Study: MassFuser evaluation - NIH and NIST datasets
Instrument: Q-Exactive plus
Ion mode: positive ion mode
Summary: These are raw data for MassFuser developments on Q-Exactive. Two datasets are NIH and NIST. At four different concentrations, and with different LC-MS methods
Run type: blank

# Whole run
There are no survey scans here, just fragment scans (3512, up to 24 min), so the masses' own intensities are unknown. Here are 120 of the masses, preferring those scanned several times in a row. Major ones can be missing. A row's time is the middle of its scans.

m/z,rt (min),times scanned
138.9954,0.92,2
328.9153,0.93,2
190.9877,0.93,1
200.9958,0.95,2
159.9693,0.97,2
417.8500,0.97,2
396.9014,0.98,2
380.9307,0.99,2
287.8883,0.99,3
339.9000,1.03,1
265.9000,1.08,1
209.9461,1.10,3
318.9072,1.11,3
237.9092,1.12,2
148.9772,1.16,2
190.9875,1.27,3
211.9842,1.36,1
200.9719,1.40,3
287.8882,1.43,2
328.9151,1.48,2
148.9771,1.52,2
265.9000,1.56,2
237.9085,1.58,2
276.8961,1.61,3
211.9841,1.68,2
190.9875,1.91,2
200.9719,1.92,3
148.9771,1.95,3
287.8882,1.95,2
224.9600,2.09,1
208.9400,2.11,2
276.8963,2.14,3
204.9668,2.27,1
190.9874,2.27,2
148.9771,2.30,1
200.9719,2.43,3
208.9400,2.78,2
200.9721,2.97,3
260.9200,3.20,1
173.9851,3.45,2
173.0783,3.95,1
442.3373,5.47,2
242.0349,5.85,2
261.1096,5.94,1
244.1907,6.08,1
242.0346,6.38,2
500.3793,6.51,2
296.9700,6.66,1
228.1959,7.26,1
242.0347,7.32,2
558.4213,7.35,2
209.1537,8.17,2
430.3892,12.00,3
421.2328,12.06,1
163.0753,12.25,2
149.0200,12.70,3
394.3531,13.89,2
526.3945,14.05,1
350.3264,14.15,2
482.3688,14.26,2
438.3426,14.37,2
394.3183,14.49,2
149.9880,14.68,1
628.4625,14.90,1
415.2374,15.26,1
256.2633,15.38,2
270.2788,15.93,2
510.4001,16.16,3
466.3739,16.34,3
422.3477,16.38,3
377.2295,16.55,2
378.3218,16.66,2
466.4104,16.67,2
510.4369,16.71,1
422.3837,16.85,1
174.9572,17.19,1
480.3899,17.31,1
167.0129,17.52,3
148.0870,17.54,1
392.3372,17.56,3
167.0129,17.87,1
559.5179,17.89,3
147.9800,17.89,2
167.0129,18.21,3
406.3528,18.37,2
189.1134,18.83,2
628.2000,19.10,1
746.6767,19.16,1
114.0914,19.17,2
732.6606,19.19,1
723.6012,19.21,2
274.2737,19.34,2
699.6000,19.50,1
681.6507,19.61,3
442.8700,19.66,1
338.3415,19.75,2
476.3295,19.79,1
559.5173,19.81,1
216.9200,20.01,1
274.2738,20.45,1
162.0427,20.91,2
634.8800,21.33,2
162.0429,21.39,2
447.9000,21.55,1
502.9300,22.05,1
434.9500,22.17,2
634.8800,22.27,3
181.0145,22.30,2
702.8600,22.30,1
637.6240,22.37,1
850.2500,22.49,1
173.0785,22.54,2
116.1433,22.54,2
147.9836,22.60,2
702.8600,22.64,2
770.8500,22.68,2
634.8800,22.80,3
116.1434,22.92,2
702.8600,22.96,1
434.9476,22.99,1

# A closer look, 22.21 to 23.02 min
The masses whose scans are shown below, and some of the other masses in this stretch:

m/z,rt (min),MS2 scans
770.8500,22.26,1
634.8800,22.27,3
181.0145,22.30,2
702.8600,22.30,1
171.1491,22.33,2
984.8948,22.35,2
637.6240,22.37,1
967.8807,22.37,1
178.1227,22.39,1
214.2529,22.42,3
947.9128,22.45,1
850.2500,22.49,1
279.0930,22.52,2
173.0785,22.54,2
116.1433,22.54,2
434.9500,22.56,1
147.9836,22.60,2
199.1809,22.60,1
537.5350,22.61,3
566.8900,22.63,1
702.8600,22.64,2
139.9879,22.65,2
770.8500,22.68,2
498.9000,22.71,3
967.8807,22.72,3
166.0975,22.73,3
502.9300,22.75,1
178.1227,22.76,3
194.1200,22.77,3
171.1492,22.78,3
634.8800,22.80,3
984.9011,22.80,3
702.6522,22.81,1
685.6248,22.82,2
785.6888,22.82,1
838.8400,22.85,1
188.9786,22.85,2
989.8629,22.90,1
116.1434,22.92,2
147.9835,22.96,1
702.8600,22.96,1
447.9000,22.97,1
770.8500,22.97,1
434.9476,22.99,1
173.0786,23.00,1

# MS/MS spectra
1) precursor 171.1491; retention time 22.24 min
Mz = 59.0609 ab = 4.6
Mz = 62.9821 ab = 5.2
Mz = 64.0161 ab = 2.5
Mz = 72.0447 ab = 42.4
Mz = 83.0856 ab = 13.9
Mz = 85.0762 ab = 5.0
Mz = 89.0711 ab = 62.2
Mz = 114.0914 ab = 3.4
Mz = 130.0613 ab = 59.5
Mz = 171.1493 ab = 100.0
Tentatively 3-Cyclohexyl-1,1-dimethylurea, CN(C)C(=O)NC1CCCCC1 (C9H18N2O, [M+H]+). Confidence 0.54.
Assigned peaks:
- m/z 171.1493 C9H19N2O+ precursor
- m/z 114.0914 C6H12NO+ loss of C3H7N
- m/z 89.0711 C3H9N2O+ loss of C6H10
- m/z 85.0762 C4H9N2+ loss of C5H10O
- m/z 83.0856 C6H11+ loss of C3H8N2O
- m/z 72.0447 C3H6NO+ loss of C6H13N
- m/z 59.0609 C2H7N2+ loss of C7H12O
Structure candidates for C9H18N2O [M+H]+, most likely first:
- 3-Cyclohexyl-1,1-dimethylurea, CN(C)C(=O)NC1CCCCC1 (0.54)
- not listed (0.46)

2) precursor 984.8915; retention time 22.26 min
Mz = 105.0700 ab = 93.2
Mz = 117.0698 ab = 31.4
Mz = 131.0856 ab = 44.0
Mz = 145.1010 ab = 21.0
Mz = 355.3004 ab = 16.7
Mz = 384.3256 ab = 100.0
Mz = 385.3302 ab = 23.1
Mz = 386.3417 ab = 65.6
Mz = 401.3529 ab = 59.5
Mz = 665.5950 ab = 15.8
No confident match or formula.

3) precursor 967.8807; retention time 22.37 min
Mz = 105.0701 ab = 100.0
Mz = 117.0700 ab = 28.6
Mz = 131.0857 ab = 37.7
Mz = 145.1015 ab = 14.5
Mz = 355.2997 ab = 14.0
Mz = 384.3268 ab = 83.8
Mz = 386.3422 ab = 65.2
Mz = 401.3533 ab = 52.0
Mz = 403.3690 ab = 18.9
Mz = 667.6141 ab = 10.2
Best ion formula, uncertain: C61H116NaO6+. This spectrum alone may not be enough to confirm it. Confidence 0.52.
Assigned peaks:
- m/z 145.1015 C11H13+
- m/z 131.0857 C10H11+
- m/z 117.0700 C9H9+
- m/z 105.0701 C8H9+

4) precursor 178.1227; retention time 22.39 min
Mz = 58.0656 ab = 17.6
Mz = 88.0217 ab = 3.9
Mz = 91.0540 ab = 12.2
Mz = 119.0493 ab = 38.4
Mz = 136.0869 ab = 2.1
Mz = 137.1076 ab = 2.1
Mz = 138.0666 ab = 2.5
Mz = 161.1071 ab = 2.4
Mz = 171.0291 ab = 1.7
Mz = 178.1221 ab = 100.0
Likely formula C11H15NO ([M+H]+, ion C11H16NO+). Confidence 0.80.
Assigned peaks:
- m/z 178.1221 C11H16NO+ precursor
- m/z 119.0493 C8H7O+ loss of C3H9N
- m/z 91.0540 C7H7+ loss of C4H9NO
- m/z 58.0656 C3H8N+ loss of C8H8O

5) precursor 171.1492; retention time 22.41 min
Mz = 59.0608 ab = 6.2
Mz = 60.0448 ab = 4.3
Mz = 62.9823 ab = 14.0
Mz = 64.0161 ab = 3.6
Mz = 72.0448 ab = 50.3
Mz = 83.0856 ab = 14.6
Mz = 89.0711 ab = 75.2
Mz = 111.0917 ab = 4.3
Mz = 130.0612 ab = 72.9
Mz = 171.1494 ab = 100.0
Tentatively 3-Cyclohexyl-1,1-dimethylurea, CN(C)C(=O)NC1CCCCC1 (C9H18N2O, [M+H]+). Confidence 0.53.
Assigned peaks:
- m/z 171.1494 C9H19N2O+ precursor
- m/z 111.0917 C6H11N2+ loss of C3H8O
- m/z 89.0711 C3H9N2O+ loss of C6H10
- m/z 83.0856 C6H11+ loss of C3H8N2O
- m/z 72.0448 C3H6NO+ loss of C6H13N
- m/z 60.0448 C2H6NO+ loss of C7H13N
- m/z 59.0608 C2H7N2+ loss of C7H12O
Structure candidates for C9H18N2O [M+H]+, most likely first:
- 3-Cyclohexyl-1,1-dimethylurea, CN(C)C(=O)NC1CCCCC1 (0.53)
- not listed (0.47)

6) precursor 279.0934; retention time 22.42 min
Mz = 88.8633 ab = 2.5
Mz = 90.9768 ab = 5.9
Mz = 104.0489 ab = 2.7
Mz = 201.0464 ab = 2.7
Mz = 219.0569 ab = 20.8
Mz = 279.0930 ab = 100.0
Composition C18H16OP+; not identified further. A better scan would help confirm this.

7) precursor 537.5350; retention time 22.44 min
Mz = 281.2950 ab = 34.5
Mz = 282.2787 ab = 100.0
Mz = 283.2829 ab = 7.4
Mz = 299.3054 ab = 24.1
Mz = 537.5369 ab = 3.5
[M+H]+ of C34H68N2O2; a weak lead is N-[2-(hexadecanoylamino)ethyl]hexadecanamide, CCCCCCCCCCCCCCCC(=O)NCCNC(=O)CCCCCCCCCCCCCCC or something close to it. Confidence 0.68. Class: Fatty Acyls.
Assigned peaks:
- m/z 537.5369 C34H69N2O2+ precursor
- m/z 299.3054 C18H39N2O+
- m/z 282.2787 C18H36NO+
- m/z 281.2950 C18H37N2+

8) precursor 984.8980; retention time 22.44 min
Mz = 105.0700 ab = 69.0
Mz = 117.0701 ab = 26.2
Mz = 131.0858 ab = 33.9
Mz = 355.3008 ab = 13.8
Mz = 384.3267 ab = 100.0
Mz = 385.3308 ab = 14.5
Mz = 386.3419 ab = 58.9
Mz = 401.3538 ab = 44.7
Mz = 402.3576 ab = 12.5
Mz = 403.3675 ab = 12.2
No confident match or formula.

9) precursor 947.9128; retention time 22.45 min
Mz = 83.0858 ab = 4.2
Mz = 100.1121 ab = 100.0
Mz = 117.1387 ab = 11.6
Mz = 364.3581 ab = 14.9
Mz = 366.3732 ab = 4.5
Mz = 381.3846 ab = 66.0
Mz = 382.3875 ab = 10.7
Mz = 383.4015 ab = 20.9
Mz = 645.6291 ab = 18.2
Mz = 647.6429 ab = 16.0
Unassigned.

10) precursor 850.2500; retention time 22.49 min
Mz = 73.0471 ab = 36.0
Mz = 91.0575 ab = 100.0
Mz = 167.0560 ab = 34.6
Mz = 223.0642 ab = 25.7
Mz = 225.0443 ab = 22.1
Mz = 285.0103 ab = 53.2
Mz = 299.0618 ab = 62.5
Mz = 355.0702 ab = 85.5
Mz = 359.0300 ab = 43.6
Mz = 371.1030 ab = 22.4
Likely siloxane background ion. Confidence 0.95.

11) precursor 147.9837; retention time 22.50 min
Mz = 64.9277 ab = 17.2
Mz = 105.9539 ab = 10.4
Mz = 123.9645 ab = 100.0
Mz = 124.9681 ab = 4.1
Likely inorganic or metal-containing ion. Confidence 0.80.

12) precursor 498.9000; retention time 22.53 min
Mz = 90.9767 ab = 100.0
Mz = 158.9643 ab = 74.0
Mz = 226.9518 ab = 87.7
Likely salt cluster ion. Confidence 0.96.

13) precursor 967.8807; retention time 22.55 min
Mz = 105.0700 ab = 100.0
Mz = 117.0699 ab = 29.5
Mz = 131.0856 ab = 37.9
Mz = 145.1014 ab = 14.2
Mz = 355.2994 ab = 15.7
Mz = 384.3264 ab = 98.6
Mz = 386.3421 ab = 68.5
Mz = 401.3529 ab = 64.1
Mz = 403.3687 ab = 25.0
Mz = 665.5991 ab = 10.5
Unknown.

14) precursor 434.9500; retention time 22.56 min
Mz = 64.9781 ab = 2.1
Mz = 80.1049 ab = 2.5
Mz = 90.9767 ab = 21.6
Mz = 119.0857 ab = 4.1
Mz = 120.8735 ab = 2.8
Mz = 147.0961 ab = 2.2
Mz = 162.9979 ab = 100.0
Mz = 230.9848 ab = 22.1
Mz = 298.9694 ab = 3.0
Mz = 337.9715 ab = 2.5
Likely inorganic or metal-containing ion. Confidence 0.80.

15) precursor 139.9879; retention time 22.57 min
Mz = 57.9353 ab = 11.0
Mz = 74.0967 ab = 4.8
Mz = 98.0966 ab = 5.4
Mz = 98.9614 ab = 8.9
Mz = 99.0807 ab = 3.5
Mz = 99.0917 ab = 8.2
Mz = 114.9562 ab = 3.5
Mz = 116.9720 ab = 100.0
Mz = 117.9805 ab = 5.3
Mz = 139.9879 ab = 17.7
Likely nickel adduct ion: NiC4H6N2+. Confidence 0.60.

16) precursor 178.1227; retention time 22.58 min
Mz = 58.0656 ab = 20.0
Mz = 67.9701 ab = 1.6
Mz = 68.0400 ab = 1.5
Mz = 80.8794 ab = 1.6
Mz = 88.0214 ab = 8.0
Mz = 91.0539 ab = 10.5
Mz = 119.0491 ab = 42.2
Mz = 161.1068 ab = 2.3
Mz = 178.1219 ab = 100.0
Likely formula C11H15NO ([M+H]+, ion C11H16NO+). Confidence 0.80.
Assigned peaks:
- m/z 178.1219 C11H16NO+ precursor
- m/z 119.0491 C8H7O+ loss of C3H9N
- m/z 91.0539 C7H7+ loss of C4H9NO
- m/z 58.0656 C3H8N+ loss of C8H8O

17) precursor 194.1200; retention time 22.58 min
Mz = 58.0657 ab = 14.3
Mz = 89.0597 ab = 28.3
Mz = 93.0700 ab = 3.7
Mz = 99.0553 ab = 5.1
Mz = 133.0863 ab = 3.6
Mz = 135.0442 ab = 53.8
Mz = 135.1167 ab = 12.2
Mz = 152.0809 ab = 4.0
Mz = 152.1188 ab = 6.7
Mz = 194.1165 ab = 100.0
Likely formula C11H15NO2 ([M+H]+, ion C11H16NO2+). Confidence 0.80.
Assigned peaks:
- m/z 194.1165 C11H16NO2+ precursor
- m/z 135.1167 C10H15+ loss of CHNO2
- m/z 135.0442 C8H7O2+ loss of C3H9N
- m/z 93.0700 C7H9+ loss of C4H7NO2
- m/z 58.0657 C3H8N+ loss of C8H8O2

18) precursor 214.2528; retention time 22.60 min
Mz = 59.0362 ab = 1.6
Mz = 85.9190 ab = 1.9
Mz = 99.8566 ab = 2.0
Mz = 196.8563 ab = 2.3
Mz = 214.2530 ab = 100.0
Best ion formula, uncertain: C14H32N+. A better scan would help confirm this.

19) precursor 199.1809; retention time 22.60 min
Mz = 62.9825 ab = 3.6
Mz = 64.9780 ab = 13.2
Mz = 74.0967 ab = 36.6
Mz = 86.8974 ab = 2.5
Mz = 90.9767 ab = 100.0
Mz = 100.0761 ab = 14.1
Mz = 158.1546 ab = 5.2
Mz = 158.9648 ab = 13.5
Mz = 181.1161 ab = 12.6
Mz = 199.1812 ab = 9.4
Best ion formula, uncertain: C11H23N2O+. This spectrum alone may not be enough to confirm it. Much of the strong signal is not assigned to this ion.

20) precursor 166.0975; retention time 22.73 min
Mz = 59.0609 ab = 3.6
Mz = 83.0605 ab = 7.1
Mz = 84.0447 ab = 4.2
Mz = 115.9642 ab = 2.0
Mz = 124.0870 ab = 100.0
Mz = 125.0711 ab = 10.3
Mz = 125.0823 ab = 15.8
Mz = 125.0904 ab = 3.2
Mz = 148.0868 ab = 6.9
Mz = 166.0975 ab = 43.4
Likely formula C8H11N3O ([M+H]+, ion C8H12N3O+). Confidence 0.89.
Assigned peaks:
- m/z 166.0975 C8H12N3O+ precursor
- m/z 148.0868 C8H10N3+ loss of H2O
- m/z 125.0711 C6H9N2O+ loss of C2H3N
- m/z 124.0870 C6H10N3+ loss of C2H2O
- m/z 84.0447 C4H6NO+ loss of C4H6N2
- m/z 83.0605 C4H7N2+ loss of C4H5NO
Structure candidates for C8H11N3O [M+H]+, most likely first:
- N-(2,5-dimethylpyrimidin-4-yl)acetamide, CC(=O)Nc1nc(C)ncc1C (in silico) (0.09)
- CC(=O)Nc1cnc(C)nc1C (in silico) (0.04)
- CC(=O)Nc1nc(C)cnc1C (in silico) (0.04)
- not listed (0.83)

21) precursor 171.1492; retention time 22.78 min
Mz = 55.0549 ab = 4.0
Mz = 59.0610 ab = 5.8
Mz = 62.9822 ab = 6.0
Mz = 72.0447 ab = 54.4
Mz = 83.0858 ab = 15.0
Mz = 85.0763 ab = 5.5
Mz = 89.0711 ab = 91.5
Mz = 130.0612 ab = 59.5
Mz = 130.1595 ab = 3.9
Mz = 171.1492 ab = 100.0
Tentatively 3-Cyclohexyl-1,1-dimethylurea, CN(C)C(=O)NC1CCCCC1 (C9H18N2O, [M+H]+). Confidence 0.55.
Assigned peaks:
- m/z 171.1492 C9H19N2O+ precursor
- m/z 89.0711 C3H9N2O+ loss of C6H10
- m/z 85.0763 C4H9N2+ loss of C5H10O
- m/z 83.0858 C6H11+ loss of C3H8N2O
- m/z 72.0447 C3H6NO+ loss of C6H13N
- m/z 59.0610 C2H7N2+ loss of C7H12O
- m/z 55.0549 C4H7+ loss of C5H12N2O
Structure candidates for C9H18N2O [M+H]+, most likely first:
- 3-Cyclohexyl-1,1-dimethylurea, CN(C)C(=O)NC1CCCCC1 (0.55)
- not listed (0.45)

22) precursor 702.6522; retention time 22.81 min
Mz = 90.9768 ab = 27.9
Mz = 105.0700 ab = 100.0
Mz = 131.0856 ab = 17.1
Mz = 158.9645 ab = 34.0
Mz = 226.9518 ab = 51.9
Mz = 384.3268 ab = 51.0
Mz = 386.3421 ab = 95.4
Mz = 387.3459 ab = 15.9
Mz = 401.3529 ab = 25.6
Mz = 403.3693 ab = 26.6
No confident match or formula.

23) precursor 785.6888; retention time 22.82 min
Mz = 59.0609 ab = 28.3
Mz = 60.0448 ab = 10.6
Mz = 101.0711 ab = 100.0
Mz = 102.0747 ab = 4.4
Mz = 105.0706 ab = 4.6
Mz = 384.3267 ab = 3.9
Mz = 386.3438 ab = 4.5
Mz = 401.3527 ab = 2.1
Not annotated.

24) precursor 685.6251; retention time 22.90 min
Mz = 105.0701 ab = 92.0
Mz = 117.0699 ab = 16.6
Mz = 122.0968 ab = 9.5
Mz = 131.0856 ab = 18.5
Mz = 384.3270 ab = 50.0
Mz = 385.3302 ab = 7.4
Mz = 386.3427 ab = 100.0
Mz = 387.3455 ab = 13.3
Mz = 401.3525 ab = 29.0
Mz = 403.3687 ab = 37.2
Likely formula C44H80N2O3 ([M+H]+, ion C44H81N2O3+). Confidence 0.83. Class: Fatty Acyls.
Assigned peaks:
- m/z 403.3687 C26H47N2O+
- m/z 401.3525 C26H45N2O+
- m/z 386.3427 C26H44NO+
- m/z 384.3270 C26H42NO+
- m/z 131.0856 C10H11+
- m/z 122.0968 C8H12N+
- m/z 117.0699 C9H9+
- m/z 105.0701 C8H9+

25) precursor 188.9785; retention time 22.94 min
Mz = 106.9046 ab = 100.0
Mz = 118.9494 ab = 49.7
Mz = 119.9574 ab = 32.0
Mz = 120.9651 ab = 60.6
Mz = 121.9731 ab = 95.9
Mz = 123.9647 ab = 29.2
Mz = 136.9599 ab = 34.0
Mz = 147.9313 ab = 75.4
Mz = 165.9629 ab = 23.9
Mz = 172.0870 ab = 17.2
Likely inorganic or metal-containing ion. Confidence 0.80.

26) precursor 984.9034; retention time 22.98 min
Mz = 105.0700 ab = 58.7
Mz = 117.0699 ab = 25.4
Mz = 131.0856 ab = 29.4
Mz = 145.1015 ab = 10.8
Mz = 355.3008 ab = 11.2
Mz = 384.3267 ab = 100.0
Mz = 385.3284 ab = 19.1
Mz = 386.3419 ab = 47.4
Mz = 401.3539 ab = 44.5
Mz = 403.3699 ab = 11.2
Not annotated.

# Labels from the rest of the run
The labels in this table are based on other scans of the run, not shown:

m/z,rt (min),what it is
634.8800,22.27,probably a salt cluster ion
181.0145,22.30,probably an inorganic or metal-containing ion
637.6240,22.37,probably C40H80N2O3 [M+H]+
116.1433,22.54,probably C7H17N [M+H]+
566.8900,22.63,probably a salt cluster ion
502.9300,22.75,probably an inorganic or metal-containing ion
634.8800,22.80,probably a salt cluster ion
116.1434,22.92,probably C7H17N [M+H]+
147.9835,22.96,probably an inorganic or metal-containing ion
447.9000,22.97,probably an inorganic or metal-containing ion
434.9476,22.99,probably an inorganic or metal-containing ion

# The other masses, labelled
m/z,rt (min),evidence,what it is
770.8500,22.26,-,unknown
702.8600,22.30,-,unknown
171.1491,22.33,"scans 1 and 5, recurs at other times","tentatively 3-Cyclohexyl-1,1-dimethylurea, C9H18N2O [M+H]+ (perhaps background, or a peak's tail)"
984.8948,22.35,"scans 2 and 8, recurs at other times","unknown (perhaps background, or a peak's tail)"
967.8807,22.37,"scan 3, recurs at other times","tentatively C61H116NaO6+ (perhaps background, or a peak's tail)"
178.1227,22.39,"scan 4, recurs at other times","probably C11H15NO [M+H]+ (perhaps background, or a peak's tail)"
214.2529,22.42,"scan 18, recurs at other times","tentatively C14H32N+ (perhaps background, or a peak's tail)"
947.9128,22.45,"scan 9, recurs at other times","unknown (perhaps background, or a peak's tail)"
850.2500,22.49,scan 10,probably a siloxane background ion
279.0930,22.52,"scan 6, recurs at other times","probably C18H16OP+ (perhaps background, or a peak's tail)"
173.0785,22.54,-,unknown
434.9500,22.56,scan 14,probably an inorganic or metal-containing ion
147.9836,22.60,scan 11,probably an inorganic or metal-containing ion
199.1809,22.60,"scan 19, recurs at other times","tentatively C11H23N2O+ (the spectrum may be mixed) (perhaps background, or a peak's tail)"
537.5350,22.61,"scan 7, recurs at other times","tentatively N-[2-(hexadecanoylamino)ethyl]hexadecanamide or an isomer, C34H68N2O2 [M+H]+, usually a lab contaminant (perhaps background, or a peak's tail)"
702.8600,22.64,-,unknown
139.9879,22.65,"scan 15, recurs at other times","probably a nickel adduct ion (perhaps background, or a peak's tail)"
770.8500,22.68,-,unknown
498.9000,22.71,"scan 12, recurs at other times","probably a salt cluster ion (perhaps background, or a peak's tail)"
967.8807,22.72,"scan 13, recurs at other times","unknown (perhaps background, or a peak's tail)"
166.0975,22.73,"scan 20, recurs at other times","probably C8H11N3O [M+H]+ (perhaps background, or a peak's tail)"
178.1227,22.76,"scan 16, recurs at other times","probably C11H15NO [M+H]+ (perhaps background, or a peak's tail)"
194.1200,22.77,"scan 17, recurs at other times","probably C11H15NO2 [M+H]+ (perhaps background, or a peak's tail)"
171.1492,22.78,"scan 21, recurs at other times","tentatively 3-Cyclohexyl-1,1-dimethylurea, C9H18N2O [M+H]+ (perhaps background, or a peak's tail)"
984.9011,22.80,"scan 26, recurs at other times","unknown (perhaps background, or a peak's tail)"
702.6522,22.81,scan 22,unknown
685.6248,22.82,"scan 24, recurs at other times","probably C44H80N2O3 [M+H]+ (perhaps background, or a peak's tail)"
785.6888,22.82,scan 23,unknown
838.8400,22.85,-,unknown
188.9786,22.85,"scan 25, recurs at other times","probably an inorganic or metal-containing ion (perhaps background, or a peak's tail)"
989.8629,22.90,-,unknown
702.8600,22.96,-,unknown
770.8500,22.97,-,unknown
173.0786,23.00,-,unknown